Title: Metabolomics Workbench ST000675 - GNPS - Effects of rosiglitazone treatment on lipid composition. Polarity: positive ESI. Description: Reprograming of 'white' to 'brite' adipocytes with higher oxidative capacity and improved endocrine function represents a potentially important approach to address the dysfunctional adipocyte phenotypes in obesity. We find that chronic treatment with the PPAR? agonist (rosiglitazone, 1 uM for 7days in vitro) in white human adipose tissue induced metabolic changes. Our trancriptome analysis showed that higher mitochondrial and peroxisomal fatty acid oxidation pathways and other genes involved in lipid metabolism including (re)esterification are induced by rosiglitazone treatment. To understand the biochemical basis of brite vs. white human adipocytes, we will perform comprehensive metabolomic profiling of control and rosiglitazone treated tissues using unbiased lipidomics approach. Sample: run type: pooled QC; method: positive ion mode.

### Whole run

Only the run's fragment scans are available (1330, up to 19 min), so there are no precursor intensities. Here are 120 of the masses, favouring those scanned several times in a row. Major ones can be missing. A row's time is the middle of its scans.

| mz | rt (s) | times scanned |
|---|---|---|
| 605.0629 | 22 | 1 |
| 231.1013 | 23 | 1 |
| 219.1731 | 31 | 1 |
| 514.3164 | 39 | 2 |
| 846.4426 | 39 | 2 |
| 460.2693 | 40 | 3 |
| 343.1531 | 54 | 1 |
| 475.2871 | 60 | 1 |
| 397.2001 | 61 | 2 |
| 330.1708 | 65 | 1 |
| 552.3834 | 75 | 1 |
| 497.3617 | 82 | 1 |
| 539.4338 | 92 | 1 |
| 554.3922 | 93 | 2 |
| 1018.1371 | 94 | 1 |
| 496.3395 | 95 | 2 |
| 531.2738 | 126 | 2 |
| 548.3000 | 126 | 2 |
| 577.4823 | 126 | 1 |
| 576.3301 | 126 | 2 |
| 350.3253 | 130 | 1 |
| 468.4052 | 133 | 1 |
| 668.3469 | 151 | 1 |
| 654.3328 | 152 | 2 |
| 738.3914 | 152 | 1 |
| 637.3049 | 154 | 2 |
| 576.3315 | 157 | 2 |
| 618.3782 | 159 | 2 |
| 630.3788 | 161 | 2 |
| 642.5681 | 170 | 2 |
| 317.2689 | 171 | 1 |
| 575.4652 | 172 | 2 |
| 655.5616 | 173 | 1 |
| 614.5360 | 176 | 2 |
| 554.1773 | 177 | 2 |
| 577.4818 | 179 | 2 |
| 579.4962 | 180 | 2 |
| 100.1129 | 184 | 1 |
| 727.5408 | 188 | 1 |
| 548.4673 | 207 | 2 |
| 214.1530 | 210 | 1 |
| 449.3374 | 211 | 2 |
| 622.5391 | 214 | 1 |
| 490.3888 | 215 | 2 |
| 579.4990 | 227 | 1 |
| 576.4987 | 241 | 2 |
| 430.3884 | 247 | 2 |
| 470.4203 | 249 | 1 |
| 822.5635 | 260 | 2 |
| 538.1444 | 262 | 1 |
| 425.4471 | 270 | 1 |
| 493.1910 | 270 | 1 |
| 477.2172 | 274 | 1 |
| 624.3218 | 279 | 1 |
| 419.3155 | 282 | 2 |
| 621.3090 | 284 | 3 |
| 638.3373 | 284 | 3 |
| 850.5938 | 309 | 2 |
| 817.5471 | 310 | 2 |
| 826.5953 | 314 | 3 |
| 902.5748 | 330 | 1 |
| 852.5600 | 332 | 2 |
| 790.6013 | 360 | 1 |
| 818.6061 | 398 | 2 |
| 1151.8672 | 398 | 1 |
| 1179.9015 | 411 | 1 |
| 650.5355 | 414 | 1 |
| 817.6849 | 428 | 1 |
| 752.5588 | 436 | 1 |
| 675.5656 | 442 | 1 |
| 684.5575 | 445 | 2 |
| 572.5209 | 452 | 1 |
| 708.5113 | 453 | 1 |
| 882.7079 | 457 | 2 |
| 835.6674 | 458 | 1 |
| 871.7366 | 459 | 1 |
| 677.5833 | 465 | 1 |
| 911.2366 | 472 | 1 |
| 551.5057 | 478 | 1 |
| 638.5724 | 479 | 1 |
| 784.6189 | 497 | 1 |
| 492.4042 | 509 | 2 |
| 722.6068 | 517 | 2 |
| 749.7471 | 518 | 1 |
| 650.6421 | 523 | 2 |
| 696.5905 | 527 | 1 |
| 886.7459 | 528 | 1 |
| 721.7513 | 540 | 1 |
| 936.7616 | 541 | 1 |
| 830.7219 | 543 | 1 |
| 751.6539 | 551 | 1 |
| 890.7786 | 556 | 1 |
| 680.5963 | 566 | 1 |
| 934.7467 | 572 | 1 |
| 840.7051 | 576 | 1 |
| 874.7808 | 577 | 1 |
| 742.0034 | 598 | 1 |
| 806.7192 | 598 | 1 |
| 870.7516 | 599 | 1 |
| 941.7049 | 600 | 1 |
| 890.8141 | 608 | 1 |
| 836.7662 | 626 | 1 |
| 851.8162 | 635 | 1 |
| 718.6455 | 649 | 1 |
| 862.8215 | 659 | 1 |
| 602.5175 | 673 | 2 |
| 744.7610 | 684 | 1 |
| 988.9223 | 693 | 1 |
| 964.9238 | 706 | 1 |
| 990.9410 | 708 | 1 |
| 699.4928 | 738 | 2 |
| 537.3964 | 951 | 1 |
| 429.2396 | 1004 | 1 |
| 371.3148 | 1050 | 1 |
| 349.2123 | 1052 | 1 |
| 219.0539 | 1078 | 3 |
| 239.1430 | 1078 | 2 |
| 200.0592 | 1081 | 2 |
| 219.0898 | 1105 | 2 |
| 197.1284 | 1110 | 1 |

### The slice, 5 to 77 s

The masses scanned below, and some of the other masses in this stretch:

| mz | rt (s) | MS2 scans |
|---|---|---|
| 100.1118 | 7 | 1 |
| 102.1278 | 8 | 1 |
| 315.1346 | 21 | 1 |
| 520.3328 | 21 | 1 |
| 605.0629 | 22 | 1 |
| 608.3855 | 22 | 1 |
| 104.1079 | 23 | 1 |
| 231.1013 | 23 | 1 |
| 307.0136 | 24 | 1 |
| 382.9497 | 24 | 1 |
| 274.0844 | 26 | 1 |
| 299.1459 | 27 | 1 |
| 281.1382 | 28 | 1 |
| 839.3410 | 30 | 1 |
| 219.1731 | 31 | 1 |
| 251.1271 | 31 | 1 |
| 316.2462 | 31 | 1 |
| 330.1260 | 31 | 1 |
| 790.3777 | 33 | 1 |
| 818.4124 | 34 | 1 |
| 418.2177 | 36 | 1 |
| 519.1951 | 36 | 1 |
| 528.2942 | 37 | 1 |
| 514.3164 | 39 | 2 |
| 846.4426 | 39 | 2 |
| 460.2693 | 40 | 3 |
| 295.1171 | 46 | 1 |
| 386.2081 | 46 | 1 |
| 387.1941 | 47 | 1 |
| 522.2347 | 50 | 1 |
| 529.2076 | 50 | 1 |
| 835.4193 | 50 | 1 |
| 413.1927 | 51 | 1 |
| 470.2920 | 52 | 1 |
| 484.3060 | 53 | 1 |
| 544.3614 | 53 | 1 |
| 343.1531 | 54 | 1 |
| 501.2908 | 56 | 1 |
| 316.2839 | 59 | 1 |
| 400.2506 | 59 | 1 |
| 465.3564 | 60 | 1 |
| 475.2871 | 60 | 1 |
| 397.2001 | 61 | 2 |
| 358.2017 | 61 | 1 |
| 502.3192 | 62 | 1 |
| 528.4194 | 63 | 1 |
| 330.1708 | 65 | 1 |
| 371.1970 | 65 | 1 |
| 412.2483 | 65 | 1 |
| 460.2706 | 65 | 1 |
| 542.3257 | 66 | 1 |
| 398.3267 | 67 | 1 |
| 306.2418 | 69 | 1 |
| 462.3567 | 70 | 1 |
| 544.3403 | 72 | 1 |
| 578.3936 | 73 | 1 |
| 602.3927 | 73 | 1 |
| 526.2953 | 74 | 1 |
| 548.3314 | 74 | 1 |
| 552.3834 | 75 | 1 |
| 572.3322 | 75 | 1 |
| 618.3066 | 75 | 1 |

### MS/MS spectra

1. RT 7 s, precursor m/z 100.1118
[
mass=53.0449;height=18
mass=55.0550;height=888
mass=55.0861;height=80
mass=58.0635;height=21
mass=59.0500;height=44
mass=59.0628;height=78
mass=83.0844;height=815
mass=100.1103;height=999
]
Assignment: Precursor loses NH3 to 83.0844, C2H7N to 55.0550. Small ions: 55.0550 C4H7+. No confident formula. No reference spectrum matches.

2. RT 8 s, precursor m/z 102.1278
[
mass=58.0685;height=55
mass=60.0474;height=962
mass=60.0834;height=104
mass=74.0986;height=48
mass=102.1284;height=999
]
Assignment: Ion formula probably C6H16N+.

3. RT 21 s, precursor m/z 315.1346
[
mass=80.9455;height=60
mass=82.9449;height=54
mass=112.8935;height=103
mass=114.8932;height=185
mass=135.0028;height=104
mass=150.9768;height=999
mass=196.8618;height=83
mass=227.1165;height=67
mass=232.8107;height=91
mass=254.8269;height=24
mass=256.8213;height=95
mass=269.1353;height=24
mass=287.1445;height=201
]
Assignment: Ion formula probably C17H19N2O4+. The call may need more than this one scan. Some main peaks are unassigned, so the spectrum may be mixed.

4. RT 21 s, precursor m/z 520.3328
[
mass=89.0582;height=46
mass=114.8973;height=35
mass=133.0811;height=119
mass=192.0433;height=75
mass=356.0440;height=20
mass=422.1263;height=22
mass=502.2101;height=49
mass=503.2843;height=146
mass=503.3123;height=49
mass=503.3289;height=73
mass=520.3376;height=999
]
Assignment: Ion formula probably C22H50NO12+.

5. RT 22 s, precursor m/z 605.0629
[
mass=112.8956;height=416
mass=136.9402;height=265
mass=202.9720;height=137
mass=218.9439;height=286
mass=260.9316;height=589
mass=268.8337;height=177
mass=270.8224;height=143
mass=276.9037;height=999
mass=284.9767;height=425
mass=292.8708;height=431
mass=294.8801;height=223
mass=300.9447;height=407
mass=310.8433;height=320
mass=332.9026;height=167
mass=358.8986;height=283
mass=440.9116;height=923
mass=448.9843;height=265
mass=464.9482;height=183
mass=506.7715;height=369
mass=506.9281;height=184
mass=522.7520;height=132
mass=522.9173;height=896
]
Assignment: Reads as inorganic or metal-containing ion.

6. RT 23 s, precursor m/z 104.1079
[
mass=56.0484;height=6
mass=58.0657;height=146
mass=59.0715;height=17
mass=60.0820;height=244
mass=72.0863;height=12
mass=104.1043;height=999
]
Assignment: Precursor loses C2H6O to 58.0657. Small ions: 58.0657 C3H8N+. No confident formula. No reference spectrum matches.

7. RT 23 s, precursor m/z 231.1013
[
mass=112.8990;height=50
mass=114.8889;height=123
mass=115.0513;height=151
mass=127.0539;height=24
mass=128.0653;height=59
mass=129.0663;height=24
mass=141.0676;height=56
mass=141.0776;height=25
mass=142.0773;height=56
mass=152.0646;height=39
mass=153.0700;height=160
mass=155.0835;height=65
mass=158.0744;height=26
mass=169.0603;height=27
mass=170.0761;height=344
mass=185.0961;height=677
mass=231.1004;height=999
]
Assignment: Ion formula probably C14H15O3+. The call may need more than this one scan.
Peaks:
- 153.0700 C12H9+ (C2H6O3 lost)
- 185.0961 C13H13O+ (CH2O2 lost)
- 231.1004 C14H15O3+ precursor

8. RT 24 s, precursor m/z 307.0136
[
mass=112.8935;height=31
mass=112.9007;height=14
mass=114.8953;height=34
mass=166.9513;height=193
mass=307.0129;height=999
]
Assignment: Reads as inorganic or metal-containing ion.

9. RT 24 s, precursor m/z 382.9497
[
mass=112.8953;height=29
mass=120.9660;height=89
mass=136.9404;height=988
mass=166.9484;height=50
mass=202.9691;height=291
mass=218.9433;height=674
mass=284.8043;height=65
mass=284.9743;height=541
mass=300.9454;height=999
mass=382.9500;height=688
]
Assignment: Reads as inorganic or metal-containing ion.

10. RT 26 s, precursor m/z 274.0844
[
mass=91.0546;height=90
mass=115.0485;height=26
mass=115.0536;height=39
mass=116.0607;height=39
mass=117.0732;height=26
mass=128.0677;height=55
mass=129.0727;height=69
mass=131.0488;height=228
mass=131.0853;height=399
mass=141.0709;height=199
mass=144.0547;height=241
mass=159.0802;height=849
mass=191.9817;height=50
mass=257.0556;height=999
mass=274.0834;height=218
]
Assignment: Ion formula probably C11H17NO5P+.
Peaks:
- 91.0546 C7H7+ (C4H10NO5P lost)
- 131.0488 C9H7O+
- 131.0853 C10H11+ (CH6NO5P lost)
- 141.0709 C11H9+
- 274.0834 C11H17NO5P+ precursor

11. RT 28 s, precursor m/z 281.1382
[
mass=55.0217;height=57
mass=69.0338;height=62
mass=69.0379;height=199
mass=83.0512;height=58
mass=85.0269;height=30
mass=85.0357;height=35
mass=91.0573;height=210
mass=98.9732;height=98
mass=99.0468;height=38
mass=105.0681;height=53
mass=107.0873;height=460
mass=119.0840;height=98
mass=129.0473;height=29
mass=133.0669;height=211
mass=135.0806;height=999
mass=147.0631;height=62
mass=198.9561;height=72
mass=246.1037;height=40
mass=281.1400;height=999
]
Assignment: Ion formula probably C15H21O5+. A better scan would help confirm this.

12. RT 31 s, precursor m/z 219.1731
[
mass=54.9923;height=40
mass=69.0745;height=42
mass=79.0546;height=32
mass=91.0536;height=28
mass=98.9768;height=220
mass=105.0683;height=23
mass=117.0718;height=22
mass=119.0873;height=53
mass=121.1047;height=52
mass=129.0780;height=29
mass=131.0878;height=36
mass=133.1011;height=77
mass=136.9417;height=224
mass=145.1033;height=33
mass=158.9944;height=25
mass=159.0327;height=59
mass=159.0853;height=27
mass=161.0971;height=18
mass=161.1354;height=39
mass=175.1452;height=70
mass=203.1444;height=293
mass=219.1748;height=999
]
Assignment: Ion formula C15H23O+; adduct and structure open.

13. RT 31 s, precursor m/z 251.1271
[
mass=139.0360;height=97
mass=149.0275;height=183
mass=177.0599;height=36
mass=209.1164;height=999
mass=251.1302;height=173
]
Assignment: Ion formula C14H19O4+; adduct and structure open.
Peaks:
- 209.1164 C12H17O3+ (C2H2O lost)
- 251.1302 C14H19O4+ precursor

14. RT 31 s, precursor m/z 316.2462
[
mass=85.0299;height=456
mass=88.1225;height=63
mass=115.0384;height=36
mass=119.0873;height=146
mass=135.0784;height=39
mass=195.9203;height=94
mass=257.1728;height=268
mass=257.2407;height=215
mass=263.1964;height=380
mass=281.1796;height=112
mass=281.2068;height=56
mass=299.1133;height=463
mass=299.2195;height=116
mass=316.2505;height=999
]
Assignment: Ion formula probably C17H34NO4+. The call may need more than this one scan.

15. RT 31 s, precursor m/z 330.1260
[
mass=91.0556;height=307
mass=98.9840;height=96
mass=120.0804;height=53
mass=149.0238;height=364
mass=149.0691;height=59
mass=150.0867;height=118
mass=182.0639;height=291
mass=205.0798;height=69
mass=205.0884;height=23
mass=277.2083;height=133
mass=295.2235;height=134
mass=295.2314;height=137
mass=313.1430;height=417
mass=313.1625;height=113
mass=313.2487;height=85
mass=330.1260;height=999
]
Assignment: Ion formula probably C17H20N3O2S+.

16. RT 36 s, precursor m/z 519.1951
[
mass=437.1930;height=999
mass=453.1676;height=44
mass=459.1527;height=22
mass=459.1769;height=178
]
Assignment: Ion formula probably C28H32NaO8+. A better scan would help confirm this.
Peaks:
- 437.1930 C24H30NaO6+ (C4H2O2 lost)
- 459.1769 C26H28NaO6+ (C2H4O2 lost)

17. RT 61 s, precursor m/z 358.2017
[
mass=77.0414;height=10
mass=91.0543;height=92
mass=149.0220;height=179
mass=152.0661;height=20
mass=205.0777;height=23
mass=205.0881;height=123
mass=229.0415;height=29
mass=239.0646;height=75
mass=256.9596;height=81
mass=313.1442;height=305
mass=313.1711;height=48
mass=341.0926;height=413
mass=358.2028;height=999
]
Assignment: Precursor loses C2H7N to 313.1442. Small ions: 91.0543 C7H7+. Possible markers: 91.0543 (benzyl or tropylium). No confident formula. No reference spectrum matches.

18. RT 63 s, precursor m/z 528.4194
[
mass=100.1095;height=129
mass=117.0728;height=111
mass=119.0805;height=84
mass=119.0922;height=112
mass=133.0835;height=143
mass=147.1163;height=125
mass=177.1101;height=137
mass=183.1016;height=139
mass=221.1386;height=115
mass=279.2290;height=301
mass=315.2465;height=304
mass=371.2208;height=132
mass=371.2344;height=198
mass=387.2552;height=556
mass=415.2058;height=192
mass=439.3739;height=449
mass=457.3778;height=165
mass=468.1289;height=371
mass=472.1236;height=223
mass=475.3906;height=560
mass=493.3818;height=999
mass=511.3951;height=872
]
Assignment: Precursor loses NH3 to 511.3951, H2O + NH3 to 493.3818. Ranked ion formulas (unconfirmed): C29H58N3O3S+, score 0.14. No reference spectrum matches.

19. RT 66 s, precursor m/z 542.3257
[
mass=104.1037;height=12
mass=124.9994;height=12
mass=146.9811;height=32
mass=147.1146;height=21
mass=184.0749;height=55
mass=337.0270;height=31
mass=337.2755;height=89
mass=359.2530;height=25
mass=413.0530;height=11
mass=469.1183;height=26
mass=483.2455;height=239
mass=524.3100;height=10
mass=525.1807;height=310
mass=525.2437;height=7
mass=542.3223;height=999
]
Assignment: Ion formula probably C28H49NO7P+.

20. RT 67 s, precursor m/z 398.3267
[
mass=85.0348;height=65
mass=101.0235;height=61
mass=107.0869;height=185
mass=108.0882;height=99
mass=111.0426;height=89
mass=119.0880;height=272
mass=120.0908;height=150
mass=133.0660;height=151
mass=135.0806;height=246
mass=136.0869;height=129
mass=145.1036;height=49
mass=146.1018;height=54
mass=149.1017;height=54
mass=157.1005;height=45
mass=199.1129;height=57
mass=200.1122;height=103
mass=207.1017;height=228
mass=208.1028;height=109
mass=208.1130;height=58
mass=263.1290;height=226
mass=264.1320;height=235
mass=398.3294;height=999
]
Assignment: Small ions: 101.0235 C4H5O3+. No confident formula. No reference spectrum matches.

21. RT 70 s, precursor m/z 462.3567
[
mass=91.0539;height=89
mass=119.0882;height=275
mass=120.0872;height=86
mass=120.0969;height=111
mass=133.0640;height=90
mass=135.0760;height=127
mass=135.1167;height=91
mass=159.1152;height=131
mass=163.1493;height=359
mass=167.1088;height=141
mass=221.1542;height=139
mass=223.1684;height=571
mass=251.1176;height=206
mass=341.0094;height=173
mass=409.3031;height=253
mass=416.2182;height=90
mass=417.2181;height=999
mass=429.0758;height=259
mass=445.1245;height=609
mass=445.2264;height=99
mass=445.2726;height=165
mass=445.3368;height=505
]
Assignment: Ion formula probably C28H48NO4+.

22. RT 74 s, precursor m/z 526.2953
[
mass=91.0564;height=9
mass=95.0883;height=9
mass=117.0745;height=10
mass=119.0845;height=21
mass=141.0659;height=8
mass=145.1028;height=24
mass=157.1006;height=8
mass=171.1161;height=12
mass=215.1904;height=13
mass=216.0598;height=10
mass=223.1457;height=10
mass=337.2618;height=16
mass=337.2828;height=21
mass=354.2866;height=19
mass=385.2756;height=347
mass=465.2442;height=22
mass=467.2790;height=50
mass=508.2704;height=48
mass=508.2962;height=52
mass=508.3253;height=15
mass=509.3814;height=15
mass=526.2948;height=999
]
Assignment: Precursor loses C2H8NO4P to 385.2756. No confident formula. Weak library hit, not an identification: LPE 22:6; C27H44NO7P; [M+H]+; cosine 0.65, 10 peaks.

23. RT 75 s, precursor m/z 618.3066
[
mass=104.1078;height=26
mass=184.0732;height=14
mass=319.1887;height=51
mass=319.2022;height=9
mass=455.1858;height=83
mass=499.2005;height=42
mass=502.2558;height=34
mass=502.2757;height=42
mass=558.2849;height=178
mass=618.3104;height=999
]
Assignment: Precursor loses C2H4O2 to 558.2849. Small ions: 104.1078 C5H14NO+. Ranked ion formulas (unconfirmed): C36H44NO8+, score 0.14. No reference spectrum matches.

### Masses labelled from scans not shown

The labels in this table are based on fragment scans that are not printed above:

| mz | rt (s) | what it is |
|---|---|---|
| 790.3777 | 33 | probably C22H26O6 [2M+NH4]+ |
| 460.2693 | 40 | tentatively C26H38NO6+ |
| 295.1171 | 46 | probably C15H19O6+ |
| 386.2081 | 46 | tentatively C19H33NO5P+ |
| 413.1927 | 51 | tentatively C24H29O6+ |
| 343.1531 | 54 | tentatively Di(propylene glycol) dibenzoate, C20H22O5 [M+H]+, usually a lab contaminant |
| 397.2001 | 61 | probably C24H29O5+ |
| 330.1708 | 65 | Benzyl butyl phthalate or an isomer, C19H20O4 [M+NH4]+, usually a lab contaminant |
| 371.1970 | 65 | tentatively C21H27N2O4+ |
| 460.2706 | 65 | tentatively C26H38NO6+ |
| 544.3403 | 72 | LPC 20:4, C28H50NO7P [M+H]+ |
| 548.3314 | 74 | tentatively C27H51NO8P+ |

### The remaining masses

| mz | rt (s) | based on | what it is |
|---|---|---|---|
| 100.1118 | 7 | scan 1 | no label |
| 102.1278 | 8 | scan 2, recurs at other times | tentatively C6H16N+ (perhaps background, or a peak's tail) |
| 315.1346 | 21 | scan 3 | tentatively C17H19N2O4+ (the spectrum may be mixed) |
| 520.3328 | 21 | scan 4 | tentatively C22H50NO12+ |
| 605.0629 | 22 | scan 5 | probably an inorganic or metal-containing ion |
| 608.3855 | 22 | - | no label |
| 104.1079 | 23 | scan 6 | no label |
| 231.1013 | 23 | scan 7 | tentatively C14H15O3+ |
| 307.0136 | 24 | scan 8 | probably an inorganic or metal-containing ion |
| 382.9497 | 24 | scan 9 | probably an inorganic or metal-containing ion |
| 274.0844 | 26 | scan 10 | tentatively C11H17NO5P+ |
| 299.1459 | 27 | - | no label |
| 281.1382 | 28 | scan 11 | tentatively C15H21O5+ |
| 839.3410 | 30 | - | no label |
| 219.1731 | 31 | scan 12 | probably C15H23O+ |
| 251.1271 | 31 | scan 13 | C14H19O4+ |
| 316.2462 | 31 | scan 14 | tentatively C17H34NO4+ |
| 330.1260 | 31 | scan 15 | tentatively C17H20N3O2S+ |
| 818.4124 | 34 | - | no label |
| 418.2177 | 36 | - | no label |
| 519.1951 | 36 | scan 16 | tentatively C28H32NaO8+ |
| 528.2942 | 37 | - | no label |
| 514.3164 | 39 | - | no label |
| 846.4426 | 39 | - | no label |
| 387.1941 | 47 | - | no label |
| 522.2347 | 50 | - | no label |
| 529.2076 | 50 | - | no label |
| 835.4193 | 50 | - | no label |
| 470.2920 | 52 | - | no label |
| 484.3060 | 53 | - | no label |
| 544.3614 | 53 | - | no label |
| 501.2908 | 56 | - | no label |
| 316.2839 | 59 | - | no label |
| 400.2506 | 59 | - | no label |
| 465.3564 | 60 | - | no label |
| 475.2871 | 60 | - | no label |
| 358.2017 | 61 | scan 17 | no label |
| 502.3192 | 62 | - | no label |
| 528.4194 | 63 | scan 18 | no label |
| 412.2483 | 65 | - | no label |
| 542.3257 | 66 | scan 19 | tentatively C28H49NO7P+ |
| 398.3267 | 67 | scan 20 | no label |
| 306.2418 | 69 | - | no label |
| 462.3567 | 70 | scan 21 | tentatively C28H48NO4+ |
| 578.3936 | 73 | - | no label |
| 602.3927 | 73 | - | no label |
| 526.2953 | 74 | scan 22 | no label |
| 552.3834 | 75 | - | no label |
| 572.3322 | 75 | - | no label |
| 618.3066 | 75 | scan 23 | no label |